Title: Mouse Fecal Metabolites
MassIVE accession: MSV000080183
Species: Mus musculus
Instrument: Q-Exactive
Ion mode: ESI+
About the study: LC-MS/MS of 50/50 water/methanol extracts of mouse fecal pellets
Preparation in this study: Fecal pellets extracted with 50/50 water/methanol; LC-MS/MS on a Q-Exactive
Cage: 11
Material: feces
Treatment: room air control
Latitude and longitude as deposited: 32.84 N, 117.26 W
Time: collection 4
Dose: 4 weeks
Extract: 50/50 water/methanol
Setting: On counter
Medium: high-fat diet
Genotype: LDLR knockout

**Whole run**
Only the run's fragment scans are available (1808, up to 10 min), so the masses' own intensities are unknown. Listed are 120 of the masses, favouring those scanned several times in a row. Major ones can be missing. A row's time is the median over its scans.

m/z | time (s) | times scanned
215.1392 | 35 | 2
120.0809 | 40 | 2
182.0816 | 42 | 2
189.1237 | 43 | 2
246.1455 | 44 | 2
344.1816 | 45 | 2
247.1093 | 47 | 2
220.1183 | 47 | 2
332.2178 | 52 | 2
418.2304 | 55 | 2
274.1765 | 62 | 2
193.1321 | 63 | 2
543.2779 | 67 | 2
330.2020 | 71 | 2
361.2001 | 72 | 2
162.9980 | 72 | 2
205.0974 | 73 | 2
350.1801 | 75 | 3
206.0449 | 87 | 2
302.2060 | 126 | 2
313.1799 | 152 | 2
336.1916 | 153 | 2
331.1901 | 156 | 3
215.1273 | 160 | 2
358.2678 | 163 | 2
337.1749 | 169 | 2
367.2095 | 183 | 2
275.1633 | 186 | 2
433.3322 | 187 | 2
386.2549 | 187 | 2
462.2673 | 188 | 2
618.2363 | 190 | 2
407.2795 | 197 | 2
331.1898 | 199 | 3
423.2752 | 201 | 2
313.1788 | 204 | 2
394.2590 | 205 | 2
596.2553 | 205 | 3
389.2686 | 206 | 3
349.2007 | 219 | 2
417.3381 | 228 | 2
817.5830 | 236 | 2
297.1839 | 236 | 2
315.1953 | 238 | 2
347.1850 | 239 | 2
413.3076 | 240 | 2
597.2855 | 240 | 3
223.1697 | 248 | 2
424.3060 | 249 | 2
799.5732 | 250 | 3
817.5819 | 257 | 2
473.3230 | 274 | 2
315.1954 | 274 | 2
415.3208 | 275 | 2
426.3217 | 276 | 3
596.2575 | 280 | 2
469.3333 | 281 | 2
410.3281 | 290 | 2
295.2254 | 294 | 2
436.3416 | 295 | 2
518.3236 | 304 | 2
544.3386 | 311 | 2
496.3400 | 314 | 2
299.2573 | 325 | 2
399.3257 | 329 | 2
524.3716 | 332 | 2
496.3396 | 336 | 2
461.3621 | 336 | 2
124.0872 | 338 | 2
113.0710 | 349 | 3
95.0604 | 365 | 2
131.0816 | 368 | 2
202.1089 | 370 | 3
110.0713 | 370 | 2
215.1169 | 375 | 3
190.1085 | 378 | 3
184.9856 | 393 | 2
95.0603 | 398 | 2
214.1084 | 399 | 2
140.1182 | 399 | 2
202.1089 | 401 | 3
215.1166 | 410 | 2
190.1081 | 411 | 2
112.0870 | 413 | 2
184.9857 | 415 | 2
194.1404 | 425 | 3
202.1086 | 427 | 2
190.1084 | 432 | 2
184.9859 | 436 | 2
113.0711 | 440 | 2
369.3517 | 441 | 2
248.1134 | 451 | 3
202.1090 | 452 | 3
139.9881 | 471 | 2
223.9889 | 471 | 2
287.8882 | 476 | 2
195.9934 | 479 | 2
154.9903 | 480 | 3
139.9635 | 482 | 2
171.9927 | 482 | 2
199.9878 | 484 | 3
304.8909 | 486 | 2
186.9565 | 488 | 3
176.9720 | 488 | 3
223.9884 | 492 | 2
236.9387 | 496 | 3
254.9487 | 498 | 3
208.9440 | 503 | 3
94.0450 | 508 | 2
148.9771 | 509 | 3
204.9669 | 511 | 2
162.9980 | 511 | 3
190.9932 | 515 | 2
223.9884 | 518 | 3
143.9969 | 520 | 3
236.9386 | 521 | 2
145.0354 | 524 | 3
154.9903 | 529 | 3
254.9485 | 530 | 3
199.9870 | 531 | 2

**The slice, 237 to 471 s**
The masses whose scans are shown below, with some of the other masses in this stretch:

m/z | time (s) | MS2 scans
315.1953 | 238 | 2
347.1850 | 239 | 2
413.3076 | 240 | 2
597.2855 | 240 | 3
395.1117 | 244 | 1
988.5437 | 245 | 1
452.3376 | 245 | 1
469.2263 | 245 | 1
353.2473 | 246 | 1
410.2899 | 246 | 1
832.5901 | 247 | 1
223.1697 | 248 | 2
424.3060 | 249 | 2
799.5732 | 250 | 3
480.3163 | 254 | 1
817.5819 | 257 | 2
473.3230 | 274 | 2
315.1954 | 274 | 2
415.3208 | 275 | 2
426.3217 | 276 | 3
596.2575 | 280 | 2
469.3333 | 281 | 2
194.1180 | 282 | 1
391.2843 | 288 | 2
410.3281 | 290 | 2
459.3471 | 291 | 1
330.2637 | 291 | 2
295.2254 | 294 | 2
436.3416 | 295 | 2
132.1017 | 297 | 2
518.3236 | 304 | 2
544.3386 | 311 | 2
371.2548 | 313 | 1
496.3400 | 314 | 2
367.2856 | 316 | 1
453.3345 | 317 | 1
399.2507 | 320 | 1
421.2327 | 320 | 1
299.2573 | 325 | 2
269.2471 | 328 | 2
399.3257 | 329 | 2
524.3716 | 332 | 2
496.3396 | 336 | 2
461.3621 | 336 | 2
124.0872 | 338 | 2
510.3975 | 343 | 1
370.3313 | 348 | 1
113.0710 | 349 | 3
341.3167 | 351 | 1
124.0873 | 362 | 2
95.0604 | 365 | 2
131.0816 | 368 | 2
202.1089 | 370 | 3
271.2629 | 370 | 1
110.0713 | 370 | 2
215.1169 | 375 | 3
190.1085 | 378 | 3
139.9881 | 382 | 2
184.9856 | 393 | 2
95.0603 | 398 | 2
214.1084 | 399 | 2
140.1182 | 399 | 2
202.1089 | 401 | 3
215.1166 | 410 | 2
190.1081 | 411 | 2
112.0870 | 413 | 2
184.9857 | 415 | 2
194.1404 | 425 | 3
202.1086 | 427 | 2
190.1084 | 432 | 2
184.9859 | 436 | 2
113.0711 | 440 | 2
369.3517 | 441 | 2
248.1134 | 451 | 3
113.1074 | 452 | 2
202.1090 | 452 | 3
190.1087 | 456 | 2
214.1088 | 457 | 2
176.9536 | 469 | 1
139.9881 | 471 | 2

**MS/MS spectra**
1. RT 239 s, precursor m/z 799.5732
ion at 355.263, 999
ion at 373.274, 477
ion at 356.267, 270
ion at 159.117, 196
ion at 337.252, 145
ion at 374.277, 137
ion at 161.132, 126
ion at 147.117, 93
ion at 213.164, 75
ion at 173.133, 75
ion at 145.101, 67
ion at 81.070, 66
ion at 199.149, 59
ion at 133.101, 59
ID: Best ion formula, uncertain: C48H79O9+. This ion alone may not settle the call. Confidence 0.75.
Peaks: 81.070 = C6H9+; 133.101 = C10H13+; 145.101 = C11H13+; 147.117 = C11H15+; 159.117 = C12H15+; 161.132 = C12H17+; 173.133 = C13H17+; 199.149 = C15H19+; 213.164 = C16H21+; 337.252 = C24H33O+; 355.263 = C24H35O2+; 373.274 = C24H37O3+

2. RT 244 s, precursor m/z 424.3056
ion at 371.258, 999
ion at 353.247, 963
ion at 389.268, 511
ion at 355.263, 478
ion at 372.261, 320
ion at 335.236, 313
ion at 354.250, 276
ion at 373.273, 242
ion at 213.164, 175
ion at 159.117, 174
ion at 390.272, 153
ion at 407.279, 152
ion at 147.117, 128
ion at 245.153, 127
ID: [M+NH4]+ of C24H38O5; best candidate, uncertain: 3-alpha-7-beta-12-keto, CC(CCC(=O)O)C1CCC2C3C(O)CC4CC(O)CCC4(C)C3CC(=O)C12C. Confidence 0.53. Likely class: Steroids and steroid derivatives.
Structure candidates for C24H38O5 [M+NH4]+, most likely first: 3-alpha-7-beta-12-keto, CC(CCC(=O)O)C1CCC2C3C(O)CC4CC(O)CCC4(C)C3CC(=O)C12C (0.53); CC(CCC(=O)O)C1CCC2C3C(=O)CC4CC(O)CCC4(C)C3C(O)CC12C (0.08); 3alpha,12beta-Dihydroxy-11-oxo-5beta-cholan-24-oic Acid, CC(CCC(=O)O)C1CCC2C3CCC4CC(O)CCC4(C)C3C(=O)C(O)C12C (0.07); CC(CCC(=O)O)C1CCC2C3CC(O)C4CC(O)CCC4(C)C3CC(=O)C12C (0.04); CC(CCC(=O)O)C1CCC2C3C(=O)C(O)C4CC(O)CCC4(C)C3CCC12C (0.04); something else (0.24)
Peaks: 147.117 = C11H15+; 159.117 = C12H15+; 213.164 = C16H21+; 335.236 = C24H31O+; 353.247 = C24H33O2+; 371.258 = C24H35O3+ (loss of 2 H2O + NH3); 389.268 = C24H37O4+ (loss of H2O + NH3); 407.279 = C24H39O5+ (loss of NH3)

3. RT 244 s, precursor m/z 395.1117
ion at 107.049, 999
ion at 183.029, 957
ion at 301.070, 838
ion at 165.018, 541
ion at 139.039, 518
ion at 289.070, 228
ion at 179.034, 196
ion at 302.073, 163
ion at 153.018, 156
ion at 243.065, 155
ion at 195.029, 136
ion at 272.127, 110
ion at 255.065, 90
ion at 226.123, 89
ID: C22H19O7+; most likely C22H18O7 as [M+H]+. No structure assigned. Confidence 0.99. Likely class: Diarylheptanoids.
Structure candidates for C22H18O7 [M+H]+, most likely first: O=C1c2c(O)cc(O)c(Cc3ccccc3O)c2OC(c2ccc(O)cc2)C1O (in silico) (0.11); Gericudranin E, O=C1c2c(cc(O)c(Cc3ccc(O)cc3)c2O)OC(c2ccc(O)cc2)C1O (0.04); O=C1c2c(cc(O)c(Cc3ccccc3O)c2O)OC(c2ccc(O)cc2)C1O (in silico) (0.03); something else (0.82)
Peaks: 107.049 = C7H7O+; 139.039 = C7H7O3+; 153.018 = C7H5O4+; 165.018 = C8H5O4+; 179.034 = C9H7O4+; 183.029 = C8H7O5+; 195.029 = C9H7O5+; 243.065 = C14H11O4+ (loss of C8H8O3); 255.065 = C15H11O4+ (loss of C7H8O3); 289.070 = C15H13O6+ (loss of C7H6O); 301.070 = C16H13O6+ (loss of C6H6O)

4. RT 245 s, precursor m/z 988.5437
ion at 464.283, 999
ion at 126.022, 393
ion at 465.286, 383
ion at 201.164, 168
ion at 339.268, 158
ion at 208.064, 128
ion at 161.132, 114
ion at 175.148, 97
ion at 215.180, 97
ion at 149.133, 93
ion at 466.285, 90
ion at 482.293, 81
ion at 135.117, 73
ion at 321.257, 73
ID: Low-mass fragments fit 161.132 C12H17+, 149.133 C11H17+, 135.117 C10H15+. No formula scored well. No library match.

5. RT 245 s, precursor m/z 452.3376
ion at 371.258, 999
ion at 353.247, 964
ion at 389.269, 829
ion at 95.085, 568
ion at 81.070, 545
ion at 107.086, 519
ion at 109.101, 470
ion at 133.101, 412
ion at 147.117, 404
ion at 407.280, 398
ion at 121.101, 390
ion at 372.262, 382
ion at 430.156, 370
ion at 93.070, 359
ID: Best ion formula, uncertain: C26H46NO5+. Confidence 0.74.
Peaks: 81.070 = C6H9+; 93.070 = C7H9+; 95.085 = C7H11+; 107.086 = C8H11+; 109.101 = C8H13+; 121.101 = C9H13+; 133.101 = C10H13+; 147.117 = C11H15+; 353.247 = C24H33O2+; 371.258 = C24H35O3+; 389.269 = C24H37O4+; 407.280 = C24H39O5+ (loss of C2H7N)

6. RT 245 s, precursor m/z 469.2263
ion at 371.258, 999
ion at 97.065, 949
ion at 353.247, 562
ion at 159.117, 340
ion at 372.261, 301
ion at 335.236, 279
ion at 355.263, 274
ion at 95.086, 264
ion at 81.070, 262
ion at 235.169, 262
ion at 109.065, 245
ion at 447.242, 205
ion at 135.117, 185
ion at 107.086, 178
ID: C24H37O7S+; most likely C24H36O7S as [M+H]+. No structure assigned. Confidence 0.89. Likely class: Steroids and steroid derivatives.
Peaks: 81.070 = C6H9+; 95.086 = C7H11+; 97.065 = C6H9O+; 107.086 = C8H11+; 109.065 = C7H9O+; 135.117 = C10H15+; 159.117 = C12H15+; 235.169 = C15H23O2+; 371.258 = C24H35O3+ (loss of H2O4S)

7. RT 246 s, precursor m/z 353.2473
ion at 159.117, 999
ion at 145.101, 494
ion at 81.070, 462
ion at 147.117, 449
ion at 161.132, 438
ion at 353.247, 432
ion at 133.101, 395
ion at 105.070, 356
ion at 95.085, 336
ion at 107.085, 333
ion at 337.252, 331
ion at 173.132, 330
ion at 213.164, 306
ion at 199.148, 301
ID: The ion is C24H33O2+. A better scan would help confirm this. Confidence 0.98.
Peaks: 81.070 = C6H9+; 95.085 = C7H11+; 105.070 = C8H9+; 107.085 = C8H11+; 133.101 = C10H13+; 145.101 = C11H13+; 147.117 = C11H15+; 159.117 = C12H15+ (loss of C12H18O2); 161.132 = C12H17+ (loss of C12H16O2); 173.132 = C13H17+ (loss of C11H16O2); 199.148 = C15H19+ (loss of C9H14O2); 213.164 = C16H21+ (loss of C8H12O2); 353.247 = C24H33O2+ (precursor)

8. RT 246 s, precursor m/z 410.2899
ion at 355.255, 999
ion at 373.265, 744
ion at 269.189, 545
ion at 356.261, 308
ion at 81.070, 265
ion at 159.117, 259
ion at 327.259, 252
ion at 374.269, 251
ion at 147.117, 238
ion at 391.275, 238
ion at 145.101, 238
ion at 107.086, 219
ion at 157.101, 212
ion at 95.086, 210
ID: The ion is C23H40NO5+. A better scan would help confirm this.

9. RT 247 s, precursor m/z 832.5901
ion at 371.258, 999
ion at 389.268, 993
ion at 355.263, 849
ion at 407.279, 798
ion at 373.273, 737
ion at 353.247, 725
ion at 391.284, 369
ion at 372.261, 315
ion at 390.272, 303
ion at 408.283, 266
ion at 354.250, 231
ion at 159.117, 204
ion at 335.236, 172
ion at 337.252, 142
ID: Low-mass fragments fit 159.117 C12H15+. No formula scored well. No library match.

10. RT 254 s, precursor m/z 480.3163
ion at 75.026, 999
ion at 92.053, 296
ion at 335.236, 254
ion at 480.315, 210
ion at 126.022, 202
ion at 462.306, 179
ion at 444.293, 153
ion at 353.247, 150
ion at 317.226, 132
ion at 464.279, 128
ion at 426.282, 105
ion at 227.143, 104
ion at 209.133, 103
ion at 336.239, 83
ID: C27H46NO4S+; most likely C27H45NO4S as [M+H]+. No structure assigned. Confidence 0.94. Likely class: Steroids and steroid derivatives.
Structure candidates for C27H45NO4S [M+H]+, most likely first: CSCCNC(=O)CCC(C)C1CCC2C3C(O)CC4CC(O)CCC4(C)C3CC(=O)C12C (in silico) (0.21); something else (0.79)
Peaks: 75.026 = C3H7S+; 92.053 = C3H10NS+; 126.022 = C2H8NO3S+; 209.133 = C16H17+; 227.143 = C16H19O+; 317.226 = C24H29+; 335.236 = C24H31O+; 353.247 = C24H33O2+; 426.282 = C27H40NOS+ (loss of 3 H2O); 444.293 = C27H42NO2S+ (loss of 2 H2O); 462.306 = C27H44NO3S+ (loss of H2O); 480.315 = C27H46NO4S+ (precursor)

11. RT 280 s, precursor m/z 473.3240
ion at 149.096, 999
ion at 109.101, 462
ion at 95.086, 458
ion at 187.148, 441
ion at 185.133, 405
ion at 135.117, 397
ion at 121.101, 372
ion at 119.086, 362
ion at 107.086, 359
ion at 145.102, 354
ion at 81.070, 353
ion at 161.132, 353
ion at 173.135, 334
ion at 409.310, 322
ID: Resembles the [M+H]+ spectrum of Platanic acid (CC(=O)C1CCC2(C(=O)O)CCC3(C)C(CCC4C5(C)CCC(O)C(C)(C)C5CCC43C)C12, m/z 459.3469); the precursor differs by +O -H2. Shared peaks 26, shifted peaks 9. That gives C29H44O5 ([M+H]+). Most simply CH2 oxidized to a carbonyl, position undetermined. The scaffold is a hypothesis.
Peaks: 81.070 = C6H9+; 95.086 = C7H11+; 107.086 = C8H11+; 109.101 = C8H13+; 119.086 = C9H11+; 121.101 = C9H13+; 135.117 = C10H15+; 145.102 = C11H13+; 149.096 = C10H13O+; 161.132 = C12H17+; 185.133 = C14H17+; 187.148 = C14H19+; 409.310 = C28H41O2+ (loss of CH2O2 + H2O)

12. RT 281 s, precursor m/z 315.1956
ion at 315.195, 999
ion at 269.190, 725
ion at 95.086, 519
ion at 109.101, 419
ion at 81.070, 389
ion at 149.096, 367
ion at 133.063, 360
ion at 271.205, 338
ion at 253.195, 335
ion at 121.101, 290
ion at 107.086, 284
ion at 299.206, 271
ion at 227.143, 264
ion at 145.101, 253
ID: The ion is C20H27O3+. Confidence 1.00.
Structure candidates for C20H26O3 [M+H]+, most likely first: CC(C)c1ccc2c(c1)C(=O)CC1C(C)(C(=O)O)CCCC21C (0.08); 12-Oxograndiflorenic acid, C=C1CC23CCC4C(C)(C(=O)O)CCCC4(C)C2=CC(=O)C1C3 (0.04); something else (0.88)
Peaks: 81.070 = C6H9+; 95.086 = C7H11+; 107.086 = C8H11+; 109.101 = C8H13+; 121.101 = C9H13+ (loss of C11H14O3); 145.101 = C11H13+ (loss of C9H14O3); 149.096 = C10H13O+ (loss of C10H14O2); 227.143 = C16H19O+ (loss of C4H8O2); 253.195 = C19H25+ (loss of CH2O3); 269.190 = C19H25O+ (loss of CH2O2); 271.205 = C19H27O+ (loss of CO2); 315.195 = C20H27O3+ (precursor)

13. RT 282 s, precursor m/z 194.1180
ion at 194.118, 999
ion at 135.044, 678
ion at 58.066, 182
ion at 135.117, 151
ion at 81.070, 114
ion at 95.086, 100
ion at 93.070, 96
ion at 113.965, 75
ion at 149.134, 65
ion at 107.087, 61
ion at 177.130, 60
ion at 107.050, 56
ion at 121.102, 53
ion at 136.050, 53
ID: The ion is C11H16NO2+. Confidence 1.00.
Peaks: 58.066 = C3H8N+ (loss of C8H8O2); 81.070 = C6H9+ (loss of C5H7NO2); 93.070 = C7H9+ (loss of C4H7NO2); 95.086 = C7H11+ (loss of C4H5NO2); 107.050 = C7H7O+ (loss of C4H9NO); 107.087 = C8H11+ (loss of C3H5NO2); 135.044 = C8H7O2+ (loss of C3H9N); 135.117 = C10H15+ (loss of CHNO2); 194.118 = C11H16NO2+ (precursor)

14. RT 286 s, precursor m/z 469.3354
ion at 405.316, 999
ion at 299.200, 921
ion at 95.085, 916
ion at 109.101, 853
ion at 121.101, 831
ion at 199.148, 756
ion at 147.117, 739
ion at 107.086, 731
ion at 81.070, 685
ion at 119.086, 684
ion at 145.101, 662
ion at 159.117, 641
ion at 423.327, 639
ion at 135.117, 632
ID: The ion is C30H45O4+. Confidence 0.99.
Peaks: 81.070 = C6H9+; 95.085 = C7H11+; 107.086 = C8H11+; 109.101 = C8H13+; 119.086 = C9H11+; 121.101 = C9H13+; 135.117 = C10H15+; 145.101 = C11H13+; 147.117 = C11H15+; 159.117 = C12H15+; 199.148 = C15H19+; 299.200 = C20H27O2+ (loss of C10H18O2); 405.316 = C29H41O+ (loss of CH2O2 + H2O); 423.327 = C29H43O2+ (loss of CH2O2)

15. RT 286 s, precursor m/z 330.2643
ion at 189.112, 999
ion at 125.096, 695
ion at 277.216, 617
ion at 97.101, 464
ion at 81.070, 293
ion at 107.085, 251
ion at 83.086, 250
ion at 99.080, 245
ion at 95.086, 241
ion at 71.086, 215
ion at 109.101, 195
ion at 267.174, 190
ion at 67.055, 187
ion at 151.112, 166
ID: C18H36NO4+; most likely C18H32O4 as [M+NH4]+. No structure assigned. Confidence 0.97.
Peaks: 67.055 = C5H7+; 71.086 = C5H11+; 81.070 = C6H9+; 83.086 = C6H11+; 95.086 = C7H11+; 97.101 = C7H13+; 99.080 = C6H11O+; 107.085 = C8H11+; 109.101 = C8H13+; 125.096 = C8H13O+; 151.112 = C10H15O+; 189.112 = C9H17O4+ (loss of C9H19N); 277.216 = C18H29O2+ (loss of 2 H2O + NH3)

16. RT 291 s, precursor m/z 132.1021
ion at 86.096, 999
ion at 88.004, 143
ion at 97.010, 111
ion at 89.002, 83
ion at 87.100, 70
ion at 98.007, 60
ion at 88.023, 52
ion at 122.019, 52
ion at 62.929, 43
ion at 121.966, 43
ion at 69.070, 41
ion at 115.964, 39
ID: C6H14NO2+; most likely C6H13NO2 as [M+H]+. No structure assigned. Confidence 0.98. Likely class: Carboxylic acids and derivatives.
Structure candidates for C6H13NO2 [M+H]+, most likely first: Leucine, CC(C)CC(N)C(=O)O (0.13); Isoleucine, CCC(C)C(N)C(=O)O (0.06); Norleucine, CCCCC(N)C(=O)O (0.04); something else (0.77)
Peaks: 69.070 = C5H9+ (loss of CH5NO2); 86.096 = C5H12N+ (loss of CH2O2)

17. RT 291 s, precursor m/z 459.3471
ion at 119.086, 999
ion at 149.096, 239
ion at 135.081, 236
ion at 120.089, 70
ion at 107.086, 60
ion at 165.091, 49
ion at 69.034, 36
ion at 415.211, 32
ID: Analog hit: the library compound | CCC1C(O)C2C(CC(O)C3(C)C(C(C)CC(C)C(=O)O)CCC23)C2(C)CCC(O)CC12 | [M+H-2H2O]+ | delta +44.0262 | +C2H4O. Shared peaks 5, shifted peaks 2. That gives C29H47O4+. The formula is firmer than the structure.
Peaks: 69.034 = C4H5O+; 107.086 = C8H11+; 119.086 = C9H11+; 135.081 = C9H11O+; 149.096 = C10H13O+

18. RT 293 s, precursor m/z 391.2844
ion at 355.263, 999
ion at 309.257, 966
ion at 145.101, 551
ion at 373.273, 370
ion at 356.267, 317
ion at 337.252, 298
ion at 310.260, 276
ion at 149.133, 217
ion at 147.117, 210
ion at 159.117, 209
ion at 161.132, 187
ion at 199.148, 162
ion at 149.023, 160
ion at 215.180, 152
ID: Neutral formula C24H38O4 ([M+H]+); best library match 12-Ketolithocholic acid, SMILES CC(CCC(=O)O)C1CCC2C3CCC4CC(O)CCC4(C)C3CC(=O)C12C. Class: Steroids and steroid derivatives.
Peaks: 145.101 = C11H13+; 147.117 = C11H15+; 149.133 = C11H17+; 159.117 = C12H15+; 161.132 = C12H17+; 199.148 = C15H19+ (loss of C9H20O4); 215.180 = C16H23+ (loss of C8H16O4); 309.257 = C23H33+; 337.252 = C24H33O+ (loss of 3 H2O); 355.263 = C24H35O2+ (loss of 2 H2O); 373.273 = C24H37O3+ (loss of H2O)

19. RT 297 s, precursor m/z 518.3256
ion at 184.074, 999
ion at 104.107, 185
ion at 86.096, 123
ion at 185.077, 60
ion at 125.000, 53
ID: Lipid: LPC 18:3 (C26H48NO7P, [M+H]+). Double-bond position and branching are not determined.
Peaks: 86.096 = C5H12N+; 104.107 = C5H14NO+; 125.000 = C2H6O4P+; 184.074 = C5H15NO4P+

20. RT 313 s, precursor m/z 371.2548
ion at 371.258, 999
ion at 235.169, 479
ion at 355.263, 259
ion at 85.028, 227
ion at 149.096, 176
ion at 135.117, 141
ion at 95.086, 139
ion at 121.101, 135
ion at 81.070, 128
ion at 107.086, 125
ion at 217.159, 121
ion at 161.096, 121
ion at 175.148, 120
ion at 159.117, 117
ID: Likely 3-oxochola-4,6-dien-24-oate, CC(CCC(=O)O)C1CCC2C3C=CC4=CC(=O)CCC4(C)C3CCC12C (C24H34O3, [M+H]+). Confidence 0.85. Likely class: Steroids and steroid derivatives.
Structure candidates for C24H34O3 [M+H]+, most likely first: 3-oxochola-4,6-dien-24-oate, CC(CCC(=O)O)C1CCC2C3C=CC4=CC(=O)CCC4(C)C3CCC12C (0.85); C=CCC1CC2=CC(=O)CCC2(C)C2CCC3(C)C(CC(=O)O)CCC3C12 (0.03); something else (0.12)
Peaks: 81.070 = C6H9+; 85.028 = C4H5O2+; 95.086 = C7H11+; 107.086 = C8H11+; 121.101 = C9H13+; 135.117 = C10H15+; 149.096 = C10H13O+; 159.117 = C12H15+; 161.096 = C11H13O+; 175.148 = C13H19+ (loss of C11H16O3); 217.159 = C15H21O+ (loss of C9H14O2); 235.169 = C15H23O2+ (loss of C9H12O); 371.258 = C24H35O3+ (precursor)

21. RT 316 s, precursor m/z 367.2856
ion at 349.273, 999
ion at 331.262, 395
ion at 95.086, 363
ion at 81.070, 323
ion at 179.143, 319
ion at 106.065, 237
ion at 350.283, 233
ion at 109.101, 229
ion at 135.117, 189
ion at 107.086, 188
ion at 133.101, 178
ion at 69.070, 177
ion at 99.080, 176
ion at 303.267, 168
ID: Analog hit: FA 18:1;O2 | [M+H-H2O]+ | delta +70.0419 | +C4H6O. 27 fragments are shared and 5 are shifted. Ion formula C22H39O4+. The scaffold is a hypothesis.
Peaks: 69.070 = C5H9+; 81.070 = C6H9+; 95.086 = C7H11+; 99.080 = C6H11O+; 107.086 = C8H11+; 109.101 = C8H13+; 133.101 = C10H13+; 135.117 = C10H15+; 179.143 = C12H19O+ (loss of C10H20O3); 331.262 = C22H35O2+ (loss of 2 H2O); 349.273 = C22H37O3+ (loss of H2O); 350.283 = C22H38O3+•

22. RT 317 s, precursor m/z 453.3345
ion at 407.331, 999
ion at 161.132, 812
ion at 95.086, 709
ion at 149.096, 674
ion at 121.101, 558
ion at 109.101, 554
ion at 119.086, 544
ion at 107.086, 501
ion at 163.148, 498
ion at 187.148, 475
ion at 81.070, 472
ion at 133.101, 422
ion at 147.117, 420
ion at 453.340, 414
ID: The ion is C30H45O3+. Confidence 0.95.
Peaks: 81.070 = C6H9+; 95.086 = C7H11+; 107.086 = C8H11+; 109.101 = C8H13+; 119.086 = C9H11+; 121.101 = C9H13+; 133.101 = C10H13+; 147.117 = C11H15+; 149.096 = C10H13O+; 161.132 = C12H17+; 163.148 = C12H19+; 187.148 = C14H19+; 407.331 = C29H43O+ (loss of CH2O2); 453.340 = C30H45O3+ (precursor)

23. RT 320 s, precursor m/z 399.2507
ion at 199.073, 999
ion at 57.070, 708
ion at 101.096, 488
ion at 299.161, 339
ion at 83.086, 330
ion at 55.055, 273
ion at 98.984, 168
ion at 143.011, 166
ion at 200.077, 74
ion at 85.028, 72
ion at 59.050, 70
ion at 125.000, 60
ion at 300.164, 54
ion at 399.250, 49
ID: Tri(butoxyethyl)phosphate, CCCCOCCOP(=O)(OCCOCCCC)OCCOCCCC; C18H39O7P, [M+H]+. No standard was run. Confidence 0.97. Likely class: Organic phosphoric acids and derivatives.
Structure candidates for C18H39O7P [M+H]+, most likely first: Tri(butoxyethyl)phosphate, CCCCOCCOP(=O)(OCCOCCCC)OCCOCCCC (0.97); something else (0.03)
Peaks: 55.055 = C4H7+; 57.070 = C4H9+; 59.050 = C3H7O+; 83.086 = C6H11+; 85.028 = C4H5O2+; 98.984 = H4O4P+; 101.096 = C6H13O+; 125.000 = C2H6O4P+; 143.011 = C2H8O5P+; 199.073 = C6H16O5P+; 299.161 = C12H28O6P+ (loss of C6H12O); 399.250 = C18H40O7P+ (precursor)

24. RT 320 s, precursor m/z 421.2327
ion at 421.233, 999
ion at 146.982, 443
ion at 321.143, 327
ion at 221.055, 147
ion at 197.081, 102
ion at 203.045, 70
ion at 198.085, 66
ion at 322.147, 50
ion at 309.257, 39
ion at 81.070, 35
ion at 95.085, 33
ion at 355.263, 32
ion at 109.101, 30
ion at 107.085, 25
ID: Appears at about the same time as scan 23, and together they fit one molecule, C18H39O7P, as [M+H]+ there and [M+Na]+ here. Formula C18H39O7P, ion [M+Na]+. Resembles Tri(butoxyethyl)phosphate (CCCCOCCOP(=O)(OCCOCCCC)OCCOCCCC) but not peak for peak; possibly an isomer. (Organic acids and derivatives > Organic phosphoric acids and derivatives).
Peaks: 146.982 = C2H5NaO4P+; 203.045 = C6H13NaO4P+; 221.055 = C6H15NaO5P+; 321.143 = C12H27NaO6P+ (loss of C6H12O); 421.233 = C18H39NaO7P+ (precursor)

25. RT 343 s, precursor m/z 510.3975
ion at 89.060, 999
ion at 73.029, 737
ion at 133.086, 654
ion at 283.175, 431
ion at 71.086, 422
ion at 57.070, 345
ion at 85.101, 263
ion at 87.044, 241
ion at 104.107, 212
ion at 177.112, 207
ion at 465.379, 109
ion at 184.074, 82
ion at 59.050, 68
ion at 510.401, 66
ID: The ion is C26H56NO8+. Confidence 0.97.
Peaks: 57.070 = C4H9+; 59.050 = C3H7O+; 71.086 = C5H11+; 73.029 = C3H5O2+; 85.101 = C6H13+; 87.044 = C4H7O2+; 89.060 = C4H9O2+; 133.086 = C6H13O3+; 177.112 = C8H17O4+; 283.175 = C12H27O7+; 465.379 = C25H53O7+ (loss of CH3NO); 510.401 = C26H56NO8+ (precursor)

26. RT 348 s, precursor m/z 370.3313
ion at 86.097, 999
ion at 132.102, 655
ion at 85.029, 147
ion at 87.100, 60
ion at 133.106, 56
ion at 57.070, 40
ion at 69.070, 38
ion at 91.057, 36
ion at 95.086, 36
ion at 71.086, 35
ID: C22H44NO3+; most likely C22H43NO3 as [M+H]+. No structure assigned. Confidence 0.98. Likely class: Carboxylic acids and derivatives.
Peaks: 57.070 = C4H9+; 85.029 = C4H5O2+; 86.097 = C5H12N+; 132.102 = C6H14NO2+

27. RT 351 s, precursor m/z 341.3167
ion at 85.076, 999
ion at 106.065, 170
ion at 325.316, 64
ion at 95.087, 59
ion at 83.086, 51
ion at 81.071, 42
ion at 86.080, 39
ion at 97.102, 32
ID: C20H41N2O2+; most likely C20H40N2O2 as [M+H]+. No structure assigned. Confidence 0.86.
Structure candidates for C20H40N2O2 [M+H]+, most likely first: CCCCCCCCCCCCCCCC(=O)NCCCC(N)=O (in silico) (0.16); something else (0.84)
Peaks: 81.071 = C6H9+; 83.086 = C6H11+; 85.076 = C4H9N2+; 95.087 = C7H11+; 106.065 = C7H8N+

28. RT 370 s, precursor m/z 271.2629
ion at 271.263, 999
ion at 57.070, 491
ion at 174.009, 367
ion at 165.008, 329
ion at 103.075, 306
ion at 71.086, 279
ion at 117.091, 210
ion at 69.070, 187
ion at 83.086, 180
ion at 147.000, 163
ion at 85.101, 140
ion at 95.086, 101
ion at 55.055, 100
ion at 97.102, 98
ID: C17H35O2+; most likely C17H34O2 as [M+H]+. No structure assigned. Confidence 0.98. Likely class: Fatty Acyls.
Peaks: 55.055 = C4H7+; 57.070 = C4H9+; 69.070 = C5H9+; 71.086 = C5H11+; 83.086 = C6H11+ (loss of C11H24O2); 85.101 = C6H13+ (loss of C11H22O2); 95.086 = C7H11+; 97.102 = C7H13+ (loss of C10H22O2); 103.075 = C5H11O2+ (loss of C12H24); 117.091 = C6H13O2+ (loss of C11H22); 271.263 = C17H35O2+ (precursor)

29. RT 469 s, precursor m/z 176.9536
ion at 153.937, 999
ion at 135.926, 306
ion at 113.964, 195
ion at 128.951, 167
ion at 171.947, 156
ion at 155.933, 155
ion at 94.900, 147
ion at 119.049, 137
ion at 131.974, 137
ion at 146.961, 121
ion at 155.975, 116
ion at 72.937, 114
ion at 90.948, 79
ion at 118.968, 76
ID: Likely inorganic or metal-containing ion. Confidence 0.80.

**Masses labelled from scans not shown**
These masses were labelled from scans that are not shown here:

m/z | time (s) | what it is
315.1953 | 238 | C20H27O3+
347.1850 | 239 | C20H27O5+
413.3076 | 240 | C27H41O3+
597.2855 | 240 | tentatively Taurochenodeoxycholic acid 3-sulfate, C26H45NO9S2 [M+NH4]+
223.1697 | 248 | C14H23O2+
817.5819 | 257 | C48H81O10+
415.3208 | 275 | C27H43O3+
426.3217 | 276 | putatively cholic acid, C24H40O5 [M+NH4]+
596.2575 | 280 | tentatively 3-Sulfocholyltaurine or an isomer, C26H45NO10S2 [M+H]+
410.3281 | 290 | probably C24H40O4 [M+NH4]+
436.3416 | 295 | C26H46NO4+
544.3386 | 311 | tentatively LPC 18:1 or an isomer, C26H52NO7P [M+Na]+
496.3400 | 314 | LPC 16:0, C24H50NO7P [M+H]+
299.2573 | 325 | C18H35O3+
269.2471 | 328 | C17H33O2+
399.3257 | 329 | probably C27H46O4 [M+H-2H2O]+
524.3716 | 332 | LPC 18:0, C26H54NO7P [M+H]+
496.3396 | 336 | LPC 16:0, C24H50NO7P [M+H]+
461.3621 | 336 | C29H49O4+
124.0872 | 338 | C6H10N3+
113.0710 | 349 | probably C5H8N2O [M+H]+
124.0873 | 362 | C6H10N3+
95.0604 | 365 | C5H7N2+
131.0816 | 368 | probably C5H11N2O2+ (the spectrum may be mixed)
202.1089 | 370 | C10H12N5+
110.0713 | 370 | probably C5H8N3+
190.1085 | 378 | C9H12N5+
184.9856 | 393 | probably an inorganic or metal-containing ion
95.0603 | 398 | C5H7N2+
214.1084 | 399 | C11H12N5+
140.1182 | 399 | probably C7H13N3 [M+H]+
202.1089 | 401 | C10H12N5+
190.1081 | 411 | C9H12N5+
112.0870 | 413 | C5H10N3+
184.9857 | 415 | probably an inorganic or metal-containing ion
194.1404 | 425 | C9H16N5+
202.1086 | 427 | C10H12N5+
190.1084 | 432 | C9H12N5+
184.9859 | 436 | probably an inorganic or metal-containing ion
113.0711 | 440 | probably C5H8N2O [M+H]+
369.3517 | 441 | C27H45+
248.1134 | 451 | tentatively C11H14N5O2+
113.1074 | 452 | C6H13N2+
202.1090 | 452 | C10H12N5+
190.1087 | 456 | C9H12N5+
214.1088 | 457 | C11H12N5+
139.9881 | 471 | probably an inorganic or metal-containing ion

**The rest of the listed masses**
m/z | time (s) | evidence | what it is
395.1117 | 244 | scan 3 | probably C22H18O7 [M+H]+
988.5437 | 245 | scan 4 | not assigned
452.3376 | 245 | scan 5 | tentatively C26H46NO5+
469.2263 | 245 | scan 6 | probably C24H36O7S [M+H]+
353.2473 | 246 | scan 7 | probably C24H33O2+
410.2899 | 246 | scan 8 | probably C23H40NO5+
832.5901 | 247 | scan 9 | not assigned
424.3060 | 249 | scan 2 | tentatively 3-alpha-7-beta-12-keto, C24H38O5 [M+NH4]+
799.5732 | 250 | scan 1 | tentatively C48H79O9+
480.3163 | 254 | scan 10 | probably C27H45NO4S [M+H]+
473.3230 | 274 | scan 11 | probably C29H44O5 [M+H]+
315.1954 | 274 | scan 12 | C20H27O3+
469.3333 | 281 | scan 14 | C30H45O4+
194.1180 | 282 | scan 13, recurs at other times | C11H16NO2+ (perhaps background, or a peak's tail)
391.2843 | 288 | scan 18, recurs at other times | putatively 12-Ketolithocholic acid, C24H38O4 [M+H]+ (perhaps background, or a peak's tail)
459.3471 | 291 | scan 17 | C29H47O4+
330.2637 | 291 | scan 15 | probably C18H32O4 [M+NH4]+
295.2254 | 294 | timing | probably [M+H-H2O]+ of the molecule that gives 330.2637 (C18H32O4)
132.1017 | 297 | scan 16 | probably C6H13NO2 [M+H]+
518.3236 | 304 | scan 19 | LPC 18:3, C26H48NO7P [M+H]+
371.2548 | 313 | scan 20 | likely 3-oxochola-4,6-dien-24-oate, C24H34O3 [M+H]+
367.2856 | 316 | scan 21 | C22H39O4+
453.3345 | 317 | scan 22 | C30H45O3+
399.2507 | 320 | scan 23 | Tri(butoxyethyl)phosphate, C18H39O7P [M+H]+, usually a lab contaminant
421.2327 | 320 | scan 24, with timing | probably [M+Na]+ of the molecule that gives 399.2507 (Tri(butoxyethyl)phosphate), usually a lab contaminant
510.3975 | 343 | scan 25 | C26H56NO8+
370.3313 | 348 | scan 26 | probably C22H43NO3 [M+H]+
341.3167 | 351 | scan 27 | probably C20H40N2O2 [M+H]+
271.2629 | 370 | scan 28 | probably C17H34O2 [M+H]+
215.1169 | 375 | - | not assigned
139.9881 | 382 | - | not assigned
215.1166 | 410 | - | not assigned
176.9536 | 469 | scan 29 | probably an inorganic or metal-containing ion

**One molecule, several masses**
- At 291 s, 2 masses probably come from one molecule, C18H32O4: 330.2637 [M+NH4]+ and 295.2254 [M+H-H2O]+.
- At 320 s, 2 masses probably come from one molecule, Tri(butoxyethyl)phosphate (C18H39O7P), usually a lab contaminant: 399.2507 [M+H]+ and 421.2327 [M+Na]+.